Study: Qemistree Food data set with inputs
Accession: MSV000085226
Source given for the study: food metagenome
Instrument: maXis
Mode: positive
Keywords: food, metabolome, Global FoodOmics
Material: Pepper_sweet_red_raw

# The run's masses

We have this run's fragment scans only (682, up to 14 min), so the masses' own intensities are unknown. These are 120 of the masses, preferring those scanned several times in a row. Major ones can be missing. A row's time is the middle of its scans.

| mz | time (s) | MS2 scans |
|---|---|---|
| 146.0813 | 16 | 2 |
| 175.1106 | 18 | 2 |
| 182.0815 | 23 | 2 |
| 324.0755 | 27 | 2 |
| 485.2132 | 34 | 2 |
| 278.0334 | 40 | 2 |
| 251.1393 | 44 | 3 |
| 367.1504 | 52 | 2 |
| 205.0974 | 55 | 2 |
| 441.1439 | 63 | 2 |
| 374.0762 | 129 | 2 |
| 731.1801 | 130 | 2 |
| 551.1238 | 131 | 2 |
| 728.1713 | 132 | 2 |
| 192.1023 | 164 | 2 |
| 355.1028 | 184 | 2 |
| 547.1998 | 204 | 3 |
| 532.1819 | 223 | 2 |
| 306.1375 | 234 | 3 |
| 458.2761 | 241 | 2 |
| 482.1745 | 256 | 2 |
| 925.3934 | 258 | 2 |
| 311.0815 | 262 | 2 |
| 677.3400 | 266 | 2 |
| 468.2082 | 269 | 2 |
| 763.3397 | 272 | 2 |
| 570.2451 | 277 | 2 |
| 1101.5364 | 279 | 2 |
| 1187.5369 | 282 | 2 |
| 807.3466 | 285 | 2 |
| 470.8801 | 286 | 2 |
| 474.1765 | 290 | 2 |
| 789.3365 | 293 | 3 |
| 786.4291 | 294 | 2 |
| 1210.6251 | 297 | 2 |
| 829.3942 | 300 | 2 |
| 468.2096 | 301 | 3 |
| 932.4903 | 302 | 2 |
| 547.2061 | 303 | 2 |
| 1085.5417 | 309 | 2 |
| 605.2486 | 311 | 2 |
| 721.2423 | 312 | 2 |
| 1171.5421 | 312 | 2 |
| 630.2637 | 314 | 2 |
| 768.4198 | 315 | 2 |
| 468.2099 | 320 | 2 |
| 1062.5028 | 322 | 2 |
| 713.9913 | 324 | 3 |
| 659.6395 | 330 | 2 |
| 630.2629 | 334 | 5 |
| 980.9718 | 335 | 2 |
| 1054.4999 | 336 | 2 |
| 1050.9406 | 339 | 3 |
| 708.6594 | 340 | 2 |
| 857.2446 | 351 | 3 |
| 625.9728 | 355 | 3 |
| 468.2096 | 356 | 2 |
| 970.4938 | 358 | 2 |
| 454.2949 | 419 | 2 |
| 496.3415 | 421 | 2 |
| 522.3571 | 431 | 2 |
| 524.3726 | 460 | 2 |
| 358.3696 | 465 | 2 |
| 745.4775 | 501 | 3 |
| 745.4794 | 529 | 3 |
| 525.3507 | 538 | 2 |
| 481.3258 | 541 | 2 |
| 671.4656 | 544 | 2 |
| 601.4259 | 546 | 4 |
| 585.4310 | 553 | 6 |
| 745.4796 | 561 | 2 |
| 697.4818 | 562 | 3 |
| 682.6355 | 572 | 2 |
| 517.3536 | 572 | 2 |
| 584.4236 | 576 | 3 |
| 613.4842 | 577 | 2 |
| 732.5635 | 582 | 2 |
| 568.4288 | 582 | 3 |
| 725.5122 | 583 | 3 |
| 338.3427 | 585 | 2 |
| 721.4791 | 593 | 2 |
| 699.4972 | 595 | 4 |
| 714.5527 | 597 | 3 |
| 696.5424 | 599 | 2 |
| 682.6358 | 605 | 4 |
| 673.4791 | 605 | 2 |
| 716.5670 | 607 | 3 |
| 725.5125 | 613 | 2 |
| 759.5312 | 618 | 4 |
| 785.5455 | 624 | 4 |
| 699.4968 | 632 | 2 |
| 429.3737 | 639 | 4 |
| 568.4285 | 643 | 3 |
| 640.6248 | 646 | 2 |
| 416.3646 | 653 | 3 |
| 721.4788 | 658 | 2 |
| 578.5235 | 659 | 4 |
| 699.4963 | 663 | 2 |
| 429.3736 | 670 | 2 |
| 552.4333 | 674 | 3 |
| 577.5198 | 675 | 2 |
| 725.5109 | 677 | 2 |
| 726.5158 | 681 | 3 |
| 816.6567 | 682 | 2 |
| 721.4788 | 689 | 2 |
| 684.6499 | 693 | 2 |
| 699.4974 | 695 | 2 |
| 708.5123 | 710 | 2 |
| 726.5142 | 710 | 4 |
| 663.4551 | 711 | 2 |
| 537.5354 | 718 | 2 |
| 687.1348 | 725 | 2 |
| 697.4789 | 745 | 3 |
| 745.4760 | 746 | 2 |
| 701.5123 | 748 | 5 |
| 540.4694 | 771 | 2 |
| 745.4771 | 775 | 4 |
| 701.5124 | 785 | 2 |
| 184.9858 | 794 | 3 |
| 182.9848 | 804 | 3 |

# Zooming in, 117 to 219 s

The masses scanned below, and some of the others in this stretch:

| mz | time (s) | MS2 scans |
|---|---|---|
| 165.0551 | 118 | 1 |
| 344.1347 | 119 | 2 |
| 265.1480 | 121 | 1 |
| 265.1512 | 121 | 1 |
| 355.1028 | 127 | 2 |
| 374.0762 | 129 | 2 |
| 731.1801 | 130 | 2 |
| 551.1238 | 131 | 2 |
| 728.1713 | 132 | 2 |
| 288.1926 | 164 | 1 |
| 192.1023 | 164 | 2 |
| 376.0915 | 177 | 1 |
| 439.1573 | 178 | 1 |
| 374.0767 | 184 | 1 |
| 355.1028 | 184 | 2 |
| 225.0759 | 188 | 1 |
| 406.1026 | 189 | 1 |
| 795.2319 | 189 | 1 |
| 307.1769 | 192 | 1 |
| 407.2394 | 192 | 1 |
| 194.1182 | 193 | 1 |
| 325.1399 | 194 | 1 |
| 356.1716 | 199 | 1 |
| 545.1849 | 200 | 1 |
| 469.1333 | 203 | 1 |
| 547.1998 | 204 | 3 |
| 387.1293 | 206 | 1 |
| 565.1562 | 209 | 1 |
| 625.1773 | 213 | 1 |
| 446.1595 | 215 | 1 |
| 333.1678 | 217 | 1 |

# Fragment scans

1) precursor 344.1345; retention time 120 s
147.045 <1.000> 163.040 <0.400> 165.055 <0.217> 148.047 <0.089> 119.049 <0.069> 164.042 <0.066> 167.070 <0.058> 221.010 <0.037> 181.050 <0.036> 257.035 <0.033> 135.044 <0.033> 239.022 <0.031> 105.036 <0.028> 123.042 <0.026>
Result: Assigned product ions: 167.070 C9H11O3+, 165.055 C9H9O3+, 163.040 C9H7O3+, 147.045 C9H7O2+, 119.049 C8H7O+. Tentatively Coumaroyl Hexoside, O=C(C=Cc1ccc(O)cc1)OC1OC(CO)C(O)C(O)C1O or a related isomer (C15H18O8, [M+NH4]+). (p = 0.56) Class: Cinnamic acids and derivatives.

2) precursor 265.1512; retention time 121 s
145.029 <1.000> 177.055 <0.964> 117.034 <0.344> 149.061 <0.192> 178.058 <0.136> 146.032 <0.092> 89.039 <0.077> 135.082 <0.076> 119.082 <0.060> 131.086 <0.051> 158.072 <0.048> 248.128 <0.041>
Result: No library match. No formula scored well.

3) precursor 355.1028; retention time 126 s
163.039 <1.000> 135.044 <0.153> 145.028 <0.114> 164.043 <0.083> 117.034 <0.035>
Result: Assigned product ions: 163.039 C9H7O3+, 145.028 C9H5O2+, 135.044 C8H7O2+, 117.034 C8H5O+. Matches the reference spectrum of Chlorogenic Acid. Formula C16H18O9, ion [M+H]+, structure OC(=O)C1(O)CC(O)C(O)C(OC(=O)C=Cc2ccc(O)c(O)c2)C1. The spectrum does not separate it from Cryptochlorogenic acid (O=C(C=Cc1ccc(O)c(O)c1)OC1C(O)CC(O)(C(=O)O)CC1O). Class: Organooxygen compounds.

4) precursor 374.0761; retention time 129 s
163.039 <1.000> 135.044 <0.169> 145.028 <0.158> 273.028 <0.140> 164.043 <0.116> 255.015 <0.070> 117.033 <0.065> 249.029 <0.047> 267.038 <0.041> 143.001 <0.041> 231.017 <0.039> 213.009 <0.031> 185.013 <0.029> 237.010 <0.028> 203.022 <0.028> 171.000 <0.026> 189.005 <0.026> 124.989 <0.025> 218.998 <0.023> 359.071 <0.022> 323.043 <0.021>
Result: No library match. Tentative formulas, best first: C13H17N3O8P+ 0.20.

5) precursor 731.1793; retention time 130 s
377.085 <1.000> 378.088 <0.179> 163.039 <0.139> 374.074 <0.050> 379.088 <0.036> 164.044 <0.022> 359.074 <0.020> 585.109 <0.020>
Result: Appears at about the same time as scan 3, and the two masses fit one molecule, C16H18O9, as [M+H]+ there and [2M+Na]+ here. That would make the ion C32H36NaO18+.

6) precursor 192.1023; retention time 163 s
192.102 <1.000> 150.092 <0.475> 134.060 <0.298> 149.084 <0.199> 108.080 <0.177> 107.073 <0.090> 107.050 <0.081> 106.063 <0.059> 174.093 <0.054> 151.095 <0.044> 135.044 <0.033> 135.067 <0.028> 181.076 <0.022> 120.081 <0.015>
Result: Assigned ions: 150.092 C9H12NO+, 135.044 C8H7O2+, 134.060 C8H8NO+, 108.080 C7H10N+, 107.050 C7H7O+. The ion is C11H14NO2+. (p = 1.00) Class: Pyridines and derivatives.

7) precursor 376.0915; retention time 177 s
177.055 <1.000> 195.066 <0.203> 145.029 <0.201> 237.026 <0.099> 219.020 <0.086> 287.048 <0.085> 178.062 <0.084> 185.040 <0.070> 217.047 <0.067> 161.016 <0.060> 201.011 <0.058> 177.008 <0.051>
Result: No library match. Tentative formulas, best first: C11H24NO9P2+ 0.12.

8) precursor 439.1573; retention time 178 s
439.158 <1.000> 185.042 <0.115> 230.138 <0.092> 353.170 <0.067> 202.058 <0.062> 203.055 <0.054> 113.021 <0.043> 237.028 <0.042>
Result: The ion is C19H28NaO10+. A better scan would help confirm this.

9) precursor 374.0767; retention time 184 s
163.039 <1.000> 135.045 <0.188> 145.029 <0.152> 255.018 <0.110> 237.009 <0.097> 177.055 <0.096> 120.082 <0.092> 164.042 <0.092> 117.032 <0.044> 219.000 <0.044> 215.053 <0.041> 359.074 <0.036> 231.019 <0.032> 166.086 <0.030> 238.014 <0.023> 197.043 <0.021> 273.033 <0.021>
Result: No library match. No formula scored well.

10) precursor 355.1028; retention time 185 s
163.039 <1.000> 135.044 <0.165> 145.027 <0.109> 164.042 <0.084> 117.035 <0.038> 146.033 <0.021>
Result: Diagnostic: 163.039 caffeoyl acylium. [M+H]+ of Chlorogenic Acid (C16H18O9); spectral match. OC1C(O)CC(O)(C(=O)O)CC1OC(=O)C=Cc1ccc(O)c(O)c1 Alternative with the same formula: Cryptochlorogenic acid (O=C(C=Cc1ccc(O)c(O)c1)OC1C(O)CC(O)(C(=O)O)CC1O). (Organic oxygen compounds / Organooxygen compounds)

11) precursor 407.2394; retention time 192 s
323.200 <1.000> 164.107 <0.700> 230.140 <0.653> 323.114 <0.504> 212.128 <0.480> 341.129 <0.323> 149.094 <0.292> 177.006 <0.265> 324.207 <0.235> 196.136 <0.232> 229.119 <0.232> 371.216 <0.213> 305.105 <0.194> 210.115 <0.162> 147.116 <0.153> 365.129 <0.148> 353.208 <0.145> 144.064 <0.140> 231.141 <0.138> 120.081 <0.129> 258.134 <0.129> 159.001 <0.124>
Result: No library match. No formula scored well. Neutral losses: 3 H2O to 353.208. By mass alone: 147.116 C11H15+, 120.081 C8H10N+.

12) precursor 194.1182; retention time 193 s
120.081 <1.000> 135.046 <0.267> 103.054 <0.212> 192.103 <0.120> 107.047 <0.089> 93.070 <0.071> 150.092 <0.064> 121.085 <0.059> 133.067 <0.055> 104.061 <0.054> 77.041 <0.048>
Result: Fragments: 120.081 C8H10N+, 103.054 C8H7+. [M+H]+ of C11H15NO2; best candidate, uncertain: Ethyl L-phenylalanate, CCOC(=O)C(N)Cc1ccccc1. (p = 0.62).
Structure candidates for C11H15NO2 [M+H]+, most likely first: Ethyl L-phenylalanate, CCOC(=O)C(N)Cc1ccccc1: 0.62 | not listed: 0.38

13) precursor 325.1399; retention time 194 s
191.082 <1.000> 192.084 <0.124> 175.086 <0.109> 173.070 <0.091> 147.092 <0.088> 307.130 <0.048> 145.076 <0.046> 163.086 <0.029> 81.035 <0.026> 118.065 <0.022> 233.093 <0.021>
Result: Likely Quinoxalinedione + 2Methyl +, Cc1cc2[nH]c(=O)c(=O)n(CC(O)C(O)C(O)CO)c2cc1C (C15H20N2O6, [M+H]+). (p = 0.78).
Structure candidates for C15H20N2O6 [M+H]+, most likely first: Quinoxalinedione + 2Methyl +, Cc1cc2[nH]c(=O)c(=O)n(CC(O)C(O)C(O)CO)c2cc1C: 0.78 | Cc1cc2[nH]c(=O)c(=O)[nH]c2c(CC(O)C(O)C(O)CO)c1C: 0.05 | not listed: 0.17

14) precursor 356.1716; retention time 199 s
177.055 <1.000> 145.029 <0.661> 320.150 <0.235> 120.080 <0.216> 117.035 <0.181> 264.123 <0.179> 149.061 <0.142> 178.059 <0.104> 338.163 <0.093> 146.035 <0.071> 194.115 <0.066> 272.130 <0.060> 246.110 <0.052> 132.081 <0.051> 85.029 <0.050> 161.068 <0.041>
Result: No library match. No formula scored well. Neutral losses: 2 H2O to 320.150. By mass alone: 132.081 C9H10N+.

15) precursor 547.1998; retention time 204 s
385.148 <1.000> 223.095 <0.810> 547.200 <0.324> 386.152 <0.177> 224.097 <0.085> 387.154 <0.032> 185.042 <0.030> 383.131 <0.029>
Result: Ion C22H36NaO14+, likely [M+Na]+ of C22H36O14; structure open. (p = 0.98)

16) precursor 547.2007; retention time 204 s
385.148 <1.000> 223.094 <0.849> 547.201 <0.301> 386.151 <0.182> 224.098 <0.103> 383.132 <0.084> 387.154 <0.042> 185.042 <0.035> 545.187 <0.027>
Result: Fragments: 385.148 C16H26NaO9+, 383.132 C16H24NaO9+, 223.094 C10H16NaO4+. Ion C22H36NaO14+, likely [M+Na]+ of C22H36O14; structure open. (p = 0.98)

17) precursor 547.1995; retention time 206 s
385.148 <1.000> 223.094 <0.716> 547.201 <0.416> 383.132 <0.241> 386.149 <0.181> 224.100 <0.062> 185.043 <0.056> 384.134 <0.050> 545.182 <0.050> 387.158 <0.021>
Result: Fragments: 385.148 C16H26NaO9+, 383.132 C16H24NaO9+, 223.094 C10H16NaO4+. Ion C22H36NaO14+, likely [M+Na]+ of C22H36O14; structure open. (p = 0.98)

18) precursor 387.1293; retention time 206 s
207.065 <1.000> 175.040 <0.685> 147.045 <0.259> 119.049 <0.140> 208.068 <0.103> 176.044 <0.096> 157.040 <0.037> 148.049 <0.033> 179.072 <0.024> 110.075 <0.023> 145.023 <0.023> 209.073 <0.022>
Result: Fragments: 207.065 C11H11O4+, 175.040 C10H7O3+. Ion C17H23O10+, likely [M+H]+ of C17H22O10; structure open. (p = 0.99). Class: Cinnamic acids and derivatives.
Structure candidates for C17H22O10 [M+H]+, most likely first: COc1cc(C=CC(=O)OCC2OC(O)C(O)C(O)C2O)cc(OC)c1O: 0.11 | Sinapoylhexoside, COc1cc(C=CC(=O)OC2OC(CO)C(O)C(O)C2O)cc(OC)c1O: 0.10 | not listed: 0.79

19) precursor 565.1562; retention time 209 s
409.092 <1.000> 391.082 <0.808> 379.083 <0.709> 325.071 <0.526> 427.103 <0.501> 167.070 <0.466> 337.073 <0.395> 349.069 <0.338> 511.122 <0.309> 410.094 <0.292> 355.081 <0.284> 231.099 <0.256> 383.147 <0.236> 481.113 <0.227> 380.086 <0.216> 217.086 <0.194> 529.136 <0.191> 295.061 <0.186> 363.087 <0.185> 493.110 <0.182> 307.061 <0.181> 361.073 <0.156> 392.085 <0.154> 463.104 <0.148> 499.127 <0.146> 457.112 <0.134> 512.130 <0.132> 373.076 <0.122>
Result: Ion formula probably C26H29O14+. This spectrum alone may not be enough to confirm it.

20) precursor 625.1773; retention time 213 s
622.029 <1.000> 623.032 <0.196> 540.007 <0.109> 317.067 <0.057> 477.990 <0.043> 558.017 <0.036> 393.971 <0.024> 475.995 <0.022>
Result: The ion is C28H33O16+. Much of the strong signal is not assigned to this ion.

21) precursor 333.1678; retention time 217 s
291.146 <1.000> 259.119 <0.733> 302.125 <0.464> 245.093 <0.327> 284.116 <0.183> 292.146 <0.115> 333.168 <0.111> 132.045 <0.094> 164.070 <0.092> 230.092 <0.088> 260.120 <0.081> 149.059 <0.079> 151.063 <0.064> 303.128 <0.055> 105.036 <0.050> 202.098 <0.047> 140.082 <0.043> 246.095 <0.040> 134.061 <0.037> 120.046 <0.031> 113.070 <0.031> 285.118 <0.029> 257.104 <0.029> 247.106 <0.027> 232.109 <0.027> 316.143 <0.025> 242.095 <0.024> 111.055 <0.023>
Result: Peaks explained: 302.125 C14H16N5O3+, 291.146 C14H19N4O3+, 284.116 C14H14N5O2+, 259.119 C13H15N4O2+, 245.093 C13H13N2O3+, 132.045 C8H6NO+. Ion C15H21N6O3+, likely [M+H]+ of C15H20N6O3; structure open. (p = 0.71)

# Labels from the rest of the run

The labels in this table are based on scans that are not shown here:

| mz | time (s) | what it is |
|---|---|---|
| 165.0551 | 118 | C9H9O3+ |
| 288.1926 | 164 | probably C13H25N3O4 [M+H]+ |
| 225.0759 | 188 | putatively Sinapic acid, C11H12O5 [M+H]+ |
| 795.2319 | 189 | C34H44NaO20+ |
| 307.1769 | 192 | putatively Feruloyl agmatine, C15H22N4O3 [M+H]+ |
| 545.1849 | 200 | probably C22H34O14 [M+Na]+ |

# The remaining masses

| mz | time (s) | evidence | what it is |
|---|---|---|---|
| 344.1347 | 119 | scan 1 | tentatively Coumaroyl Hexoside or an isomer, C15H18O8 [M+NH4]+ |
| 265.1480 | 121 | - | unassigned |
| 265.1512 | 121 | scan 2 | unassigned |
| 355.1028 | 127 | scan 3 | putatively Chlorogenic Acid or an isomer, C16H18O9 [M+H]+ |
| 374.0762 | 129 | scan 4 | unassigned |
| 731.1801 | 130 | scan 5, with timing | probably [2M+Na]+ of the molecule that gives 355.1028 (putatively Chlorogenic Acid or an isomer) |
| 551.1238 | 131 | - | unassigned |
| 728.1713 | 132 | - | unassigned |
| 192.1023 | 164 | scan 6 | C11H14NO2+ |
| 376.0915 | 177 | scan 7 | unassigned |
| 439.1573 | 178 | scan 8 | probably C19H28NaO10+ |
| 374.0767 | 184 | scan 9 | unassigned |
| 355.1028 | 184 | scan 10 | putatively Chlorogenic Acid or an isomer, C16H18O9 [M+H]+ |
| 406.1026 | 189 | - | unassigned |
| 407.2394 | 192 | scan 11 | unassigned |
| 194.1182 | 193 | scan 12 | tentatively Ethyl L-phenylalanate, C11H15NO2 [M+H]+ |
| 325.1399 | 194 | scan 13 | likely Quinoxalinedione + 2Methyl +, C15H20N2O6 [M+H]+ |
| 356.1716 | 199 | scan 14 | unassigned |
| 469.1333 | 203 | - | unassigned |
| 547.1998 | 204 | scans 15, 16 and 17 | probably C22H36O14 [M+Na]+ |
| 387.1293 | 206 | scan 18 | probably C17H22O10 [M+H]+ |
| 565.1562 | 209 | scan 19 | tentatively C26H29O14+ |
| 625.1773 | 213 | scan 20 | probably C28H33O16+ (the spectrum may be mixed) |
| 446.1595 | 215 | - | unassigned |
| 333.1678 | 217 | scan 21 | probably C15H20N6O3 [M+H]+ |

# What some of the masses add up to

- At 127 s, 2 masses probably come from one molecule, putatively Chlorogenic Acid or an isomer (C16H18O9): 355.1028 [M+H]+ and 731.1801 [2M+Na]+.